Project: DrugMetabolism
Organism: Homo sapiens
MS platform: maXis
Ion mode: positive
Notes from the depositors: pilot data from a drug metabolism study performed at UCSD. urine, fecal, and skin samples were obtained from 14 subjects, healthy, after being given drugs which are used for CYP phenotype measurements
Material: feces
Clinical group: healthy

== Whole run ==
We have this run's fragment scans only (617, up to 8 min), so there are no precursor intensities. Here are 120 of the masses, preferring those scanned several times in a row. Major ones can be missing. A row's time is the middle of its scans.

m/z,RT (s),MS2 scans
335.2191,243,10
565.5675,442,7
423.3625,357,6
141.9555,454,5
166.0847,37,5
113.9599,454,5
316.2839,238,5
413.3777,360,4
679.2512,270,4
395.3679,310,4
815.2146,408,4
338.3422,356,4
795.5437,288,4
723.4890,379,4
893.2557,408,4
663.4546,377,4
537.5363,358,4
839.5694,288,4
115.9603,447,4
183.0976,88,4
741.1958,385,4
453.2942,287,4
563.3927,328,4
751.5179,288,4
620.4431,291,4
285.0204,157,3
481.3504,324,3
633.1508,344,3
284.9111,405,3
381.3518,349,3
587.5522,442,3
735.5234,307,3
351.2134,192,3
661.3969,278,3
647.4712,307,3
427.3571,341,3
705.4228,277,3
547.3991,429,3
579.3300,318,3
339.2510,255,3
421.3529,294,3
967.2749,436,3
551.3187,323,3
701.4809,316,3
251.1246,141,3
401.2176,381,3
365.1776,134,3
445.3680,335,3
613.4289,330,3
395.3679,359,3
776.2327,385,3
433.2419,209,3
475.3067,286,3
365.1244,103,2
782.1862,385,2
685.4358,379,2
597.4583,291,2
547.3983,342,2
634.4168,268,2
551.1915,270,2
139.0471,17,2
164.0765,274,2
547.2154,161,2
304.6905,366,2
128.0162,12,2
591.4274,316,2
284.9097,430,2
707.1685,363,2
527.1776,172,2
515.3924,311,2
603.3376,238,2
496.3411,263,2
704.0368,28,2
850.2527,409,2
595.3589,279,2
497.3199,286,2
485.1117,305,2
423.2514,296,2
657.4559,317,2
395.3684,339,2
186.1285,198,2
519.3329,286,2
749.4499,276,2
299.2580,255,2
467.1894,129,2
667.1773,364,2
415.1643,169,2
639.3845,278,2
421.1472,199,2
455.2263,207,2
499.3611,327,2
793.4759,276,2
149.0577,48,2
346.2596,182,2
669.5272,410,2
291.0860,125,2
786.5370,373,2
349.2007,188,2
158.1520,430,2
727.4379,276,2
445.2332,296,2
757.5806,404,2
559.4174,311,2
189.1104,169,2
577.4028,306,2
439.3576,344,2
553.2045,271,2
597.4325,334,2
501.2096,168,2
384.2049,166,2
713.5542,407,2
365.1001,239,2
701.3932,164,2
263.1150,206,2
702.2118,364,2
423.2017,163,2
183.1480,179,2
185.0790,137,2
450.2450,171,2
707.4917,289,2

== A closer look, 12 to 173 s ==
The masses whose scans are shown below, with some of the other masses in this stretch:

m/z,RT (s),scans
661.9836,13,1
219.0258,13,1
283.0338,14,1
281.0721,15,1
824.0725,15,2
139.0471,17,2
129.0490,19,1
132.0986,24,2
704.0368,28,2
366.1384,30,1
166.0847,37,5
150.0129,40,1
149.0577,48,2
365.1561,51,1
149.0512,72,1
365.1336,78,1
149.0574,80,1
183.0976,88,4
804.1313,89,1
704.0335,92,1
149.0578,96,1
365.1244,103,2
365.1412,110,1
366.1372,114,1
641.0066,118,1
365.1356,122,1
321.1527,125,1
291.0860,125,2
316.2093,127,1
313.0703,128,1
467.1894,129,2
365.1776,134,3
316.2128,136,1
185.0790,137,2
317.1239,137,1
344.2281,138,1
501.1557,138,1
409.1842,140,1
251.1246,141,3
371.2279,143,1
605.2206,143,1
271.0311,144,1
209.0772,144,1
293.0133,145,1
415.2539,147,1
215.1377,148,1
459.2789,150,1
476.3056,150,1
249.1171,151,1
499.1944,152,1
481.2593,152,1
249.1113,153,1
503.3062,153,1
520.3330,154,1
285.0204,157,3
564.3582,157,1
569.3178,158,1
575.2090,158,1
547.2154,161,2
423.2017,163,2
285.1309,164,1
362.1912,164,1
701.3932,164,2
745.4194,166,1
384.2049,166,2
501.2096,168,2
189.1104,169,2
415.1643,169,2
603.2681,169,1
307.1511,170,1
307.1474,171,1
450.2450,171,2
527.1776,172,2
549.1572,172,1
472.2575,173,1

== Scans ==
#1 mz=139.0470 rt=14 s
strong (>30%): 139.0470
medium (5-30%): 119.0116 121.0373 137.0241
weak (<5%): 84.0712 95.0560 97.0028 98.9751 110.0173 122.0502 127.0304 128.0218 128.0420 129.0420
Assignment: The ion is C4H8N2NaO2+. A better scan would help confirm this.

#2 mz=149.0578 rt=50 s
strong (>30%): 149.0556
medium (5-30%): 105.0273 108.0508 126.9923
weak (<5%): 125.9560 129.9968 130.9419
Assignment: Best ion formula, uncertain: C7H10NaO2+. A better scan would help confirm this.

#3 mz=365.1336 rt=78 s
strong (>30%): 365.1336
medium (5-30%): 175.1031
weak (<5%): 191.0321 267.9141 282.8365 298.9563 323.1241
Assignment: The ion is C20H22NaO5+. This ion alone may not settle the call.

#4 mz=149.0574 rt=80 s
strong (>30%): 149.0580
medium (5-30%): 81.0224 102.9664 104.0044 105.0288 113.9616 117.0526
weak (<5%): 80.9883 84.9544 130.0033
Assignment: Best ion formula, uncertain: C7H10NaO2+. A better scan would help confirm this.

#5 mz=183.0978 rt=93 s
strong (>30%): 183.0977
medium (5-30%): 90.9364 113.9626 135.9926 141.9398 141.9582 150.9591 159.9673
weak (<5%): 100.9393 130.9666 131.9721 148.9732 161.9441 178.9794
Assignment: Reads as inorganic or metal-containing ion. A better scan would help confirm this.

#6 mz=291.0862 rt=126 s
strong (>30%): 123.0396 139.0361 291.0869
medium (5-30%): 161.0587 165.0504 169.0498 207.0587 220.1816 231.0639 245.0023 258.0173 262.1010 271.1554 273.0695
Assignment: The ion is C15H15O6+. A better scan would help confirm this. Much of the strong signal is not assigned to this ion.

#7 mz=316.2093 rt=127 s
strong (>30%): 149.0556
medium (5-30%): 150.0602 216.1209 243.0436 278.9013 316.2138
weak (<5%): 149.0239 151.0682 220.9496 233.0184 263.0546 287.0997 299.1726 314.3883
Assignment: Best ion formula, uncertain: C16H30NO5+. A better scan would help confirm this. Much of the strong signal is not assigned to this ion.

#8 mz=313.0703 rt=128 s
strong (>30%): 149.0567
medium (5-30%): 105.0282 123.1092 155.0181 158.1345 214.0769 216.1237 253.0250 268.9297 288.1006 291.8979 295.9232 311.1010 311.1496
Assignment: [M+Na]+ of C15H14O6; a weak lead is epicatechin, Oc1cc(O)c2c(c1)OC(c1ccc(O)c(O)c1)C(O)C2 or something close to it. This ion alone may not settle the call.
Peak formulas, by exact mass:
149.0567: C7H10NaO2+

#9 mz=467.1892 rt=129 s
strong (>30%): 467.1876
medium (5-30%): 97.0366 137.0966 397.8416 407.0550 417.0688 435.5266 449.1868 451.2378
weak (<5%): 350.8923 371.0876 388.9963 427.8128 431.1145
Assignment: Best ion formula, uncertain: C21H32NaO10+. This ion alone may not settle the call.

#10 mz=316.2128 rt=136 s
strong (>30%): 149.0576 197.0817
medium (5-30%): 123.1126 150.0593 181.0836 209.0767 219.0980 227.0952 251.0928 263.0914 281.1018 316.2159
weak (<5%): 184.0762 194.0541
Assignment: Best ion formula, uncertain: C16H30NO5+. A better scan would help confirm this.

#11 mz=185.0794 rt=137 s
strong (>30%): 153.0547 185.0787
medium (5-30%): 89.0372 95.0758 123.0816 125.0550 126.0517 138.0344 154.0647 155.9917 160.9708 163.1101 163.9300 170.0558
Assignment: C9H13O4+; most likely C9H12O4 as [M+H]+. No structure assigned.

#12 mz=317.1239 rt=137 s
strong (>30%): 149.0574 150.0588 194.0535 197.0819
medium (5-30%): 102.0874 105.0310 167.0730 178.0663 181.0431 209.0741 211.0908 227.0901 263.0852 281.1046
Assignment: The ion is C14H21O8+. A better scan would help confirm this.

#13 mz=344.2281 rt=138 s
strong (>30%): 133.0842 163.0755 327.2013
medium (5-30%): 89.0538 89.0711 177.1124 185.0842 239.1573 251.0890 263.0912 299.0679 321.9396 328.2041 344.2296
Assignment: Best structure, with high confidence: heptaethylene glycol, OCCOCCOCCOCCOCCOCCOCCO (C14H30O8, [M+NH4]+). Likely class: Organooxygen compounds. A better scan would help confirm this.
Candidates for C14H30O8 [M+NH4]+, with the chance of each:
0.91 heptaethylene glycol, OCCOCCOCCOCCOCCOCCOCCO
0.09 something else
Peak formulas, by exact mass:
344.2296: C14H34NO8+ (precursor)
327.2013: C14H31O8+
177.1124: C8H17O4+ (piece *CCOCCOCCOCCO)
163.0755: C10H11O2+
133.0842: C6H13O3+ (piece *CCOCCOCCO)

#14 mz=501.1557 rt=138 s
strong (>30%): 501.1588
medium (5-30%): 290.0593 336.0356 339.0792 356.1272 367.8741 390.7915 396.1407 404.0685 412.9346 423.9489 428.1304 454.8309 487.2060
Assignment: Best ion formula, uncertain: C20H30NaO13+. A better scan would help confirm this.

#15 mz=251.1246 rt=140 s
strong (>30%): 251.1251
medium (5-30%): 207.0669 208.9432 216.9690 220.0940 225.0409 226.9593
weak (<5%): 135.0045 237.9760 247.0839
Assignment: Best ion formula, uncertain: C12H20NaO4+. This ion alone may not settle the call.

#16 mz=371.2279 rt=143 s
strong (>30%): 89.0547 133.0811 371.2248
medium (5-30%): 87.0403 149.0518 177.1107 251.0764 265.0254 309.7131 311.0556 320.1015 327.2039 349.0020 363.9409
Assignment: Best ion formula, uncertain: C16H35O9+. Much of the strong signal is not assigned to this ion.

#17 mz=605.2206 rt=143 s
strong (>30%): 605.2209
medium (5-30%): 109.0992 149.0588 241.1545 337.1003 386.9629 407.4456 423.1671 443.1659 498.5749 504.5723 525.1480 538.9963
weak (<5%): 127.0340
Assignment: Best ion formula, uncertain: C28H38NaO13+.

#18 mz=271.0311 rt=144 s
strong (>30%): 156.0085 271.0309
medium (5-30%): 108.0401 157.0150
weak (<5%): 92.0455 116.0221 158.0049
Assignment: Neutral formula C9H10N4O2S2 ([M+H]+); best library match sulfamethizole, SMILES Cc1nnc(NS(=O)(=O)c2ccc(N)cc2)s1.
Peak formulas, by exact mass:
271.0309: C9H11N4O2S2+ (precursor)
157.0150: C7H9S2+

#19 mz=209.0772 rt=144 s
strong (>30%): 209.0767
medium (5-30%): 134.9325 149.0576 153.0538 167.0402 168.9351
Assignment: Best ion formula, uncertain: C9H14NaO4+. A better scan would help confirm this.

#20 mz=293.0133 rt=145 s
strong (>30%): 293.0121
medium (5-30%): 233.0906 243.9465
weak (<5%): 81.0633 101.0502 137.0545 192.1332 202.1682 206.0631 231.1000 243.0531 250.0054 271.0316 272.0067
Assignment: Elutes with scan 18, and the two masses fit one molecule, C9H10N4O2S2, as [M+H]+ there and [M+Na]+ here. So this ion is probably C9H10N4NaO2S2+.

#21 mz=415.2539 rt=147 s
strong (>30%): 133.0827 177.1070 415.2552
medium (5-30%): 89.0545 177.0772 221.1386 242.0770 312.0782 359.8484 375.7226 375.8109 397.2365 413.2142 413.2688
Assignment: Best ion formula, uncertain: C18H39O10+. Much of the strong signal is not assigned to this ion.

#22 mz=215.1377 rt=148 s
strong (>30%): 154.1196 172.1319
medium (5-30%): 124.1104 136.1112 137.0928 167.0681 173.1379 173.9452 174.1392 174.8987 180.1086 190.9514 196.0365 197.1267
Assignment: The ion is C10H19N2O3+. A better scan would help confirm this.

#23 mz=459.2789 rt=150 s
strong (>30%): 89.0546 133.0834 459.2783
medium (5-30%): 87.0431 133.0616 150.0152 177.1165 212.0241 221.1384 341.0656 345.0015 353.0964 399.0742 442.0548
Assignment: The ion is C20H43O11+. Much of the strong signal is not assigned to this ion.

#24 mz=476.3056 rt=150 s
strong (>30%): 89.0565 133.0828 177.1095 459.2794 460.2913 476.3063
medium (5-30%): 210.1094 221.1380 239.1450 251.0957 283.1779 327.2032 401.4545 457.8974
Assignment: Likely decaethylene glycol, OCCOCCOCCOCCOCCOCCOCCOCCOCCOCCO (C20H42O11, [M+NH4]+).

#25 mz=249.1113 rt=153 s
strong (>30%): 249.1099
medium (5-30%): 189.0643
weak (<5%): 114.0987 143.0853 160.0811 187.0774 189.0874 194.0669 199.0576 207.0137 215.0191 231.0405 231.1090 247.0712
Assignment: The ion is C14H17O4+. A better scan would help confirm this.

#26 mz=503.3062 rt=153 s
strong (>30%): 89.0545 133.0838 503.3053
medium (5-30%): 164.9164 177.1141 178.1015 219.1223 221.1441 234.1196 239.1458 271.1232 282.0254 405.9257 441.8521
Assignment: Likely undecaethylene glycol, OCCOCCOCCOCCOCCOCCOCCOCCOCCOCCOCCO (C22H46O12, [M+H]+). Likely class: Organooxygen compounds.
Candidates for C22H46O12 [M+H]+, with the chance of each:
0.83 undecaethylene glycol, OCCOCCOCCOCCOCCOCCOCCOCCOCCOCCOCCO
0.17 something else
Peak formulas, by exact mass:
503.3053: C22H47O12+ (precursor)
239.1458: C10H23O6+ (piece *OCCOCCOCCOCCOCCO)
219.1223: C10H19O5+
133.0838: C6H13O3+ (piece *CCOCCOCCO)

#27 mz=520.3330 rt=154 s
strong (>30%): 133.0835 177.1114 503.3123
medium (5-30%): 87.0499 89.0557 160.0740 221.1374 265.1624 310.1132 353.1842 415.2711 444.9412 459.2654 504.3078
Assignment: Elutes with scan 26, and the two masses fit one molecule, C22H46O12, as [M+H]+ there and [M+NH4]+ here. So this ion is probably C22H50NO12+.

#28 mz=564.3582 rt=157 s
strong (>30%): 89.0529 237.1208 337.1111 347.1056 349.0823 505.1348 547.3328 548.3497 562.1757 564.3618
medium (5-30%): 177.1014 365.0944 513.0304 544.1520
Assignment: Best ion formula, uncertain: C24H54NO13+. A better scan would help confirm this. Much of the strong signal is not assigned to this ion.

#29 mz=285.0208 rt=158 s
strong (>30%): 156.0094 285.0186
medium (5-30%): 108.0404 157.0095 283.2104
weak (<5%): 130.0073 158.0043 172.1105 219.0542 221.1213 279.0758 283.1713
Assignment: [M+H]+ of C10H9ClN4O2S; best candidate, uncertain: Sulfachloropyridazine, Nc1ccc(S(=O)(=O)Nc2ccc(Cl)nn2)cc1.
Candidates for C10H9ClN4O2S [M+H]+, with the chance of each:
0.63 Sulfachloropyridazine, Nc1ccc(S(=O)(=O)Nc2ccc(Cl)nn2)cc1
0.37 something else

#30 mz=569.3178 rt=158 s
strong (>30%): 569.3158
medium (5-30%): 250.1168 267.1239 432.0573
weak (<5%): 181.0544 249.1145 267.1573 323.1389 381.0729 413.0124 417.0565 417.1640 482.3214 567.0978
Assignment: Best ion formula, uncertain: C24H50NaO13+. This ion alone may not settle the call.

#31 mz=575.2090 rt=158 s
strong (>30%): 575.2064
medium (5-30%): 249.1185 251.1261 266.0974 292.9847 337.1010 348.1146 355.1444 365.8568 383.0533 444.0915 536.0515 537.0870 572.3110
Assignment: Best ion formula, uncertain: C27H36NaO12+. A better scan would help confirm this.
Peak formulas, by exact mass:
575.2064: C27H36NaO12+ (precursor)
383.0533: C14H16NaO11+
337.1010: C18H18NaO5+

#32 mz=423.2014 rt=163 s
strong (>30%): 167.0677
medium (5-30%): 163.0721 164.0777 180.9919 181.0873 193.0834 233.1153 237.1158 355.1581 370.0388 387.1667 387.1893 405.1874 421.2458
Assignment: Best ion formula, uncertain: C22H31O8+. Much of the strong signal is not assigned to this ion.

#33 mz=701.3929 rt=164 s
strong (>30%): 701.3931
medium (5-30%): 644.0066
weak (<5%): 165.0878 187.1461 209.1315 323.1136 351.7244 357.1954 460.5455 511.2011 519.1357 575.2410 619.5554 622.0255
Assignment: Best ion formula, uncertain: C30H62NaO16+. This ion alone may not settle the call.

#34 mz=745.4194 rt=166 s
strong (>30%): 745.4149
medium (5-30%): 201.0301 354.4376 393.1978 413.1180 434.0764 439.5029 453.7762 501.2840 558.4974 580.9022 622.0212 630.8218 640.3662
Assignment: Best ion formula, uncertain: C32H66NaO17+. This ion alone may not settle the call.

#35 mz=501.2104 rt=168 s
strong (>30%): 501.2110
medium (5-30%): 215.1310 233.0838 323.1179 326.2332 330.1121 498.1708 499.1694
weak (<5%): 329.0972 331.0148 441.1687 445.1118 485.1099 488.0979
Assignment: The ion is C25H34NaO9+. This ion alone may not settle the call.

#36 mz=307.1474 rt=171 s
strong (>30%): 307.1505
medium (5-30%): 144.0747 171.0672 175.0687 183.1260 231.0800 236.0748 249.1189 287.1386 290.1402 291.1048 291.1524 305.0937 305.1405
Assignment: Precursor loses HF to 287.1386. Fragments with one fitting formula: 144.0747 C5H10N3O2+. No confident formula. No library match.

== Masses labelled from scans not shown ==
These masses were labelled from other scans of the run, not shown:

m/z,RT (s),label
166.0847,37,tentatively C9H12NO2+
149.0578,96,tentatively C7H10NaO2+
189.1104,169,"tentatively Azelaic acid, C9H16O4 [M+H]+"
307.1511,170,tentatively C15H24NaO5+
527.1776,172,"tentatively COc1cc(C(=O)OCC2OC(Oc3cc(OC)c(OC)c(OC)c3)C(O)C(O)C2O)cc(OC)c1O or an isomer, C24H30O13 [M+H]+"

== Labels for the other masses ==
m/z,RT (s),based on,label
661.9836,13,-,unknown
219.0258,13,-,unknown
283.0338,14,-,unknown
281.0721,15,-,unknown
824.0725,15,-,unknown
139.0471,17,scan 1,probably C4H8N2NaO2+
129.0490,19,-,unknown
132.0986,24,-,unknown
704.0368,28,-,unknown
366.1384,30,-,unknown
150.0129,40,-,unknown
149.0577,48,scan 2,tentatively C7H10NaO2+
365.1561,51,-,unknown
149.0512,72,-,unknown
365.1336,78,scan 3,probably C20H22NaO5+
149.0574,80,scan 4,tentatively C7H10NaO2+
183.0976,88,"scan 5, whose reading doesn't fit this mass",unknown
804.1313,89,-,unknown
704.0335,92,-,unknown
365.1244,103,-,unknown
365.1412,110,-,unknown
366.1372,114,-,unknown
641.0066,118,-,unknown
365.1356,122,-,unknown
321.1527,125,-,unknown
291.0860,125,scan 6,probably C15H15O6+ (the spectrum may be mixed)
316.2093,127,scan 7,tentatively C16H30NO5+ (the spectrum may be mixed)
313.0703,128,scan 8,"tentatively epicatechin or an isomer, C15H14O6 [M+Na]+"
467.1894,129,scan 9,tentatively C21H32NaO10+
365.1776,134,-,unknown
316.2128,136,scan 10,tentatively C16H30NO5+
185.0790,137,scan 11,probably C9H12O4 [M+H]+
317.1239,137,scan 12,probably C14H21O8+
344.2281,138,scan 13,"likely heptaethylene glycol, C14H30O8 [M+NH4]+, usually a lab contaminant"
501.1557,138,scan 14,tentatively C20H30NaO13+
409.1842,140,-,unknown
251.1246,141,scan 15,tentatively C12H20NaO4+
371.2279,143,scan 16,tentatively C16H35O9+ (the spectrum may be mixed)
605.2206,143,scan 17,tentatively C28H38NaO13+
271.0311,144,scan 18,"putatively sulfamethizole, C9H10N4O2S2 [M+H]+, often an added standard"
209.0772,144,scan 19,tentatively C9H14NaO4+
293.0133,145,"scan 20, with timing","probably [M+Na]+ of the molecule that gives 271.0311 (putatively sulfamethizole), often an added standard"
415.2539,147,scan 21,tentatively C18H39O10+ (the spectrum may be mixed)
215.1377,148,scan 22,probably C10H19N2O3+
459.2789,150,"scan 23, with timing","probably [M+H]+ of the molecule that gives 476.3056 (likely decaethylene glycol), usually a lab contaminant"
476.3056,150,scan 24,"likely decaethylene glycol, C20H42O11 [M+NH4]+, usually a lab contaminant"
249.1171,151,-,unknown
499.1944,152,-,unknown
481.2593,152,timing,"probably [M+Na]+ of the molecule that gives 476.3056 (likely decaethylene glycol), usually a lab contaminant"
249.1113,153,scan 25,probably C14H17O4+
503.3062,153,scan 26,"likely undecaethylene glycol, C22H46O12 [M+H]+, usually a lab contaminant"
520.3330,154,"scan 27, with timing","probably [M+NH4]+ of the molecule that gives 503.3062 (likely undecaethylene glycol), usually a lab contaminant"
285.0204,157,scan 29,"tentatively Sulfachloropyridazine, C10H9ClN4O2S [M+H]+, often an added standard"
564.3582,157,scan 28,tentatively C24H54NO13+ (the spectrum may be mixed)
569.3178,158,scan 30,tentatively C24H50NaO13+
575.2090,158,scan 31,tentatively C27H36NaO12+
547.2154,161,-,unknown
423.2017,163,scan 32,tentatively C22H31O8+ (the spectrum may be mixed)
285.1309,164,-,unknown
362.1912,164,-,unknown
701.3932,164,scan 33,tentatively C30H62NaO16+
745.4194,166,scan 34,tentatively C32H66NaO17+
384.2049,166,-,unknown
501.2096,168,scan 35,probably C25H34NaO9+
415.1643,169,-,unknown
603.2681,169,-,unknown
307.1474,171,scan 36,unknown
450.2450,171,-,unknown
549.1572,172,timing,probably [M+Na]+ of the molecule that gives 527.1776 (C24H30O13)
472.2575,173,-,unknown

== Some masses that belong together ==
- At 144 s, 2 masses probably come from one molecule, putatively sulfamethizole (C9H10N4O2S2), often an added standard: 271.0311 [M+H]+ and 293.0133 [M+Na]+.
- At 150 s, 3 masses probably come from one molecule, likely decaethylene glycol (C20H42O11), usually a lab contaminant: 476.3056 [M+NH4]+, 459.2789 [M+H]+ and 481.2593 [M+Na]+.
- At 153 s, 2 masses probably come from one molecule, likely undecaethylene glycol (C22H46O12), usually a lab contaminant: 503.3062 [M+H]+ and 520.3330 [M+NH4]+.
- At 172 s, 2 masses probably come from one molecule, tentatively COc1cc(C(=O)OCC2OC(Oc3cc(OC)c(OC)c(OC)c3)C(O)C(O)C2O)cc(OC)c1O or an isomer (C24H30O13): 527.1776 [M+H]+ and 549.1572 [M+Na]+.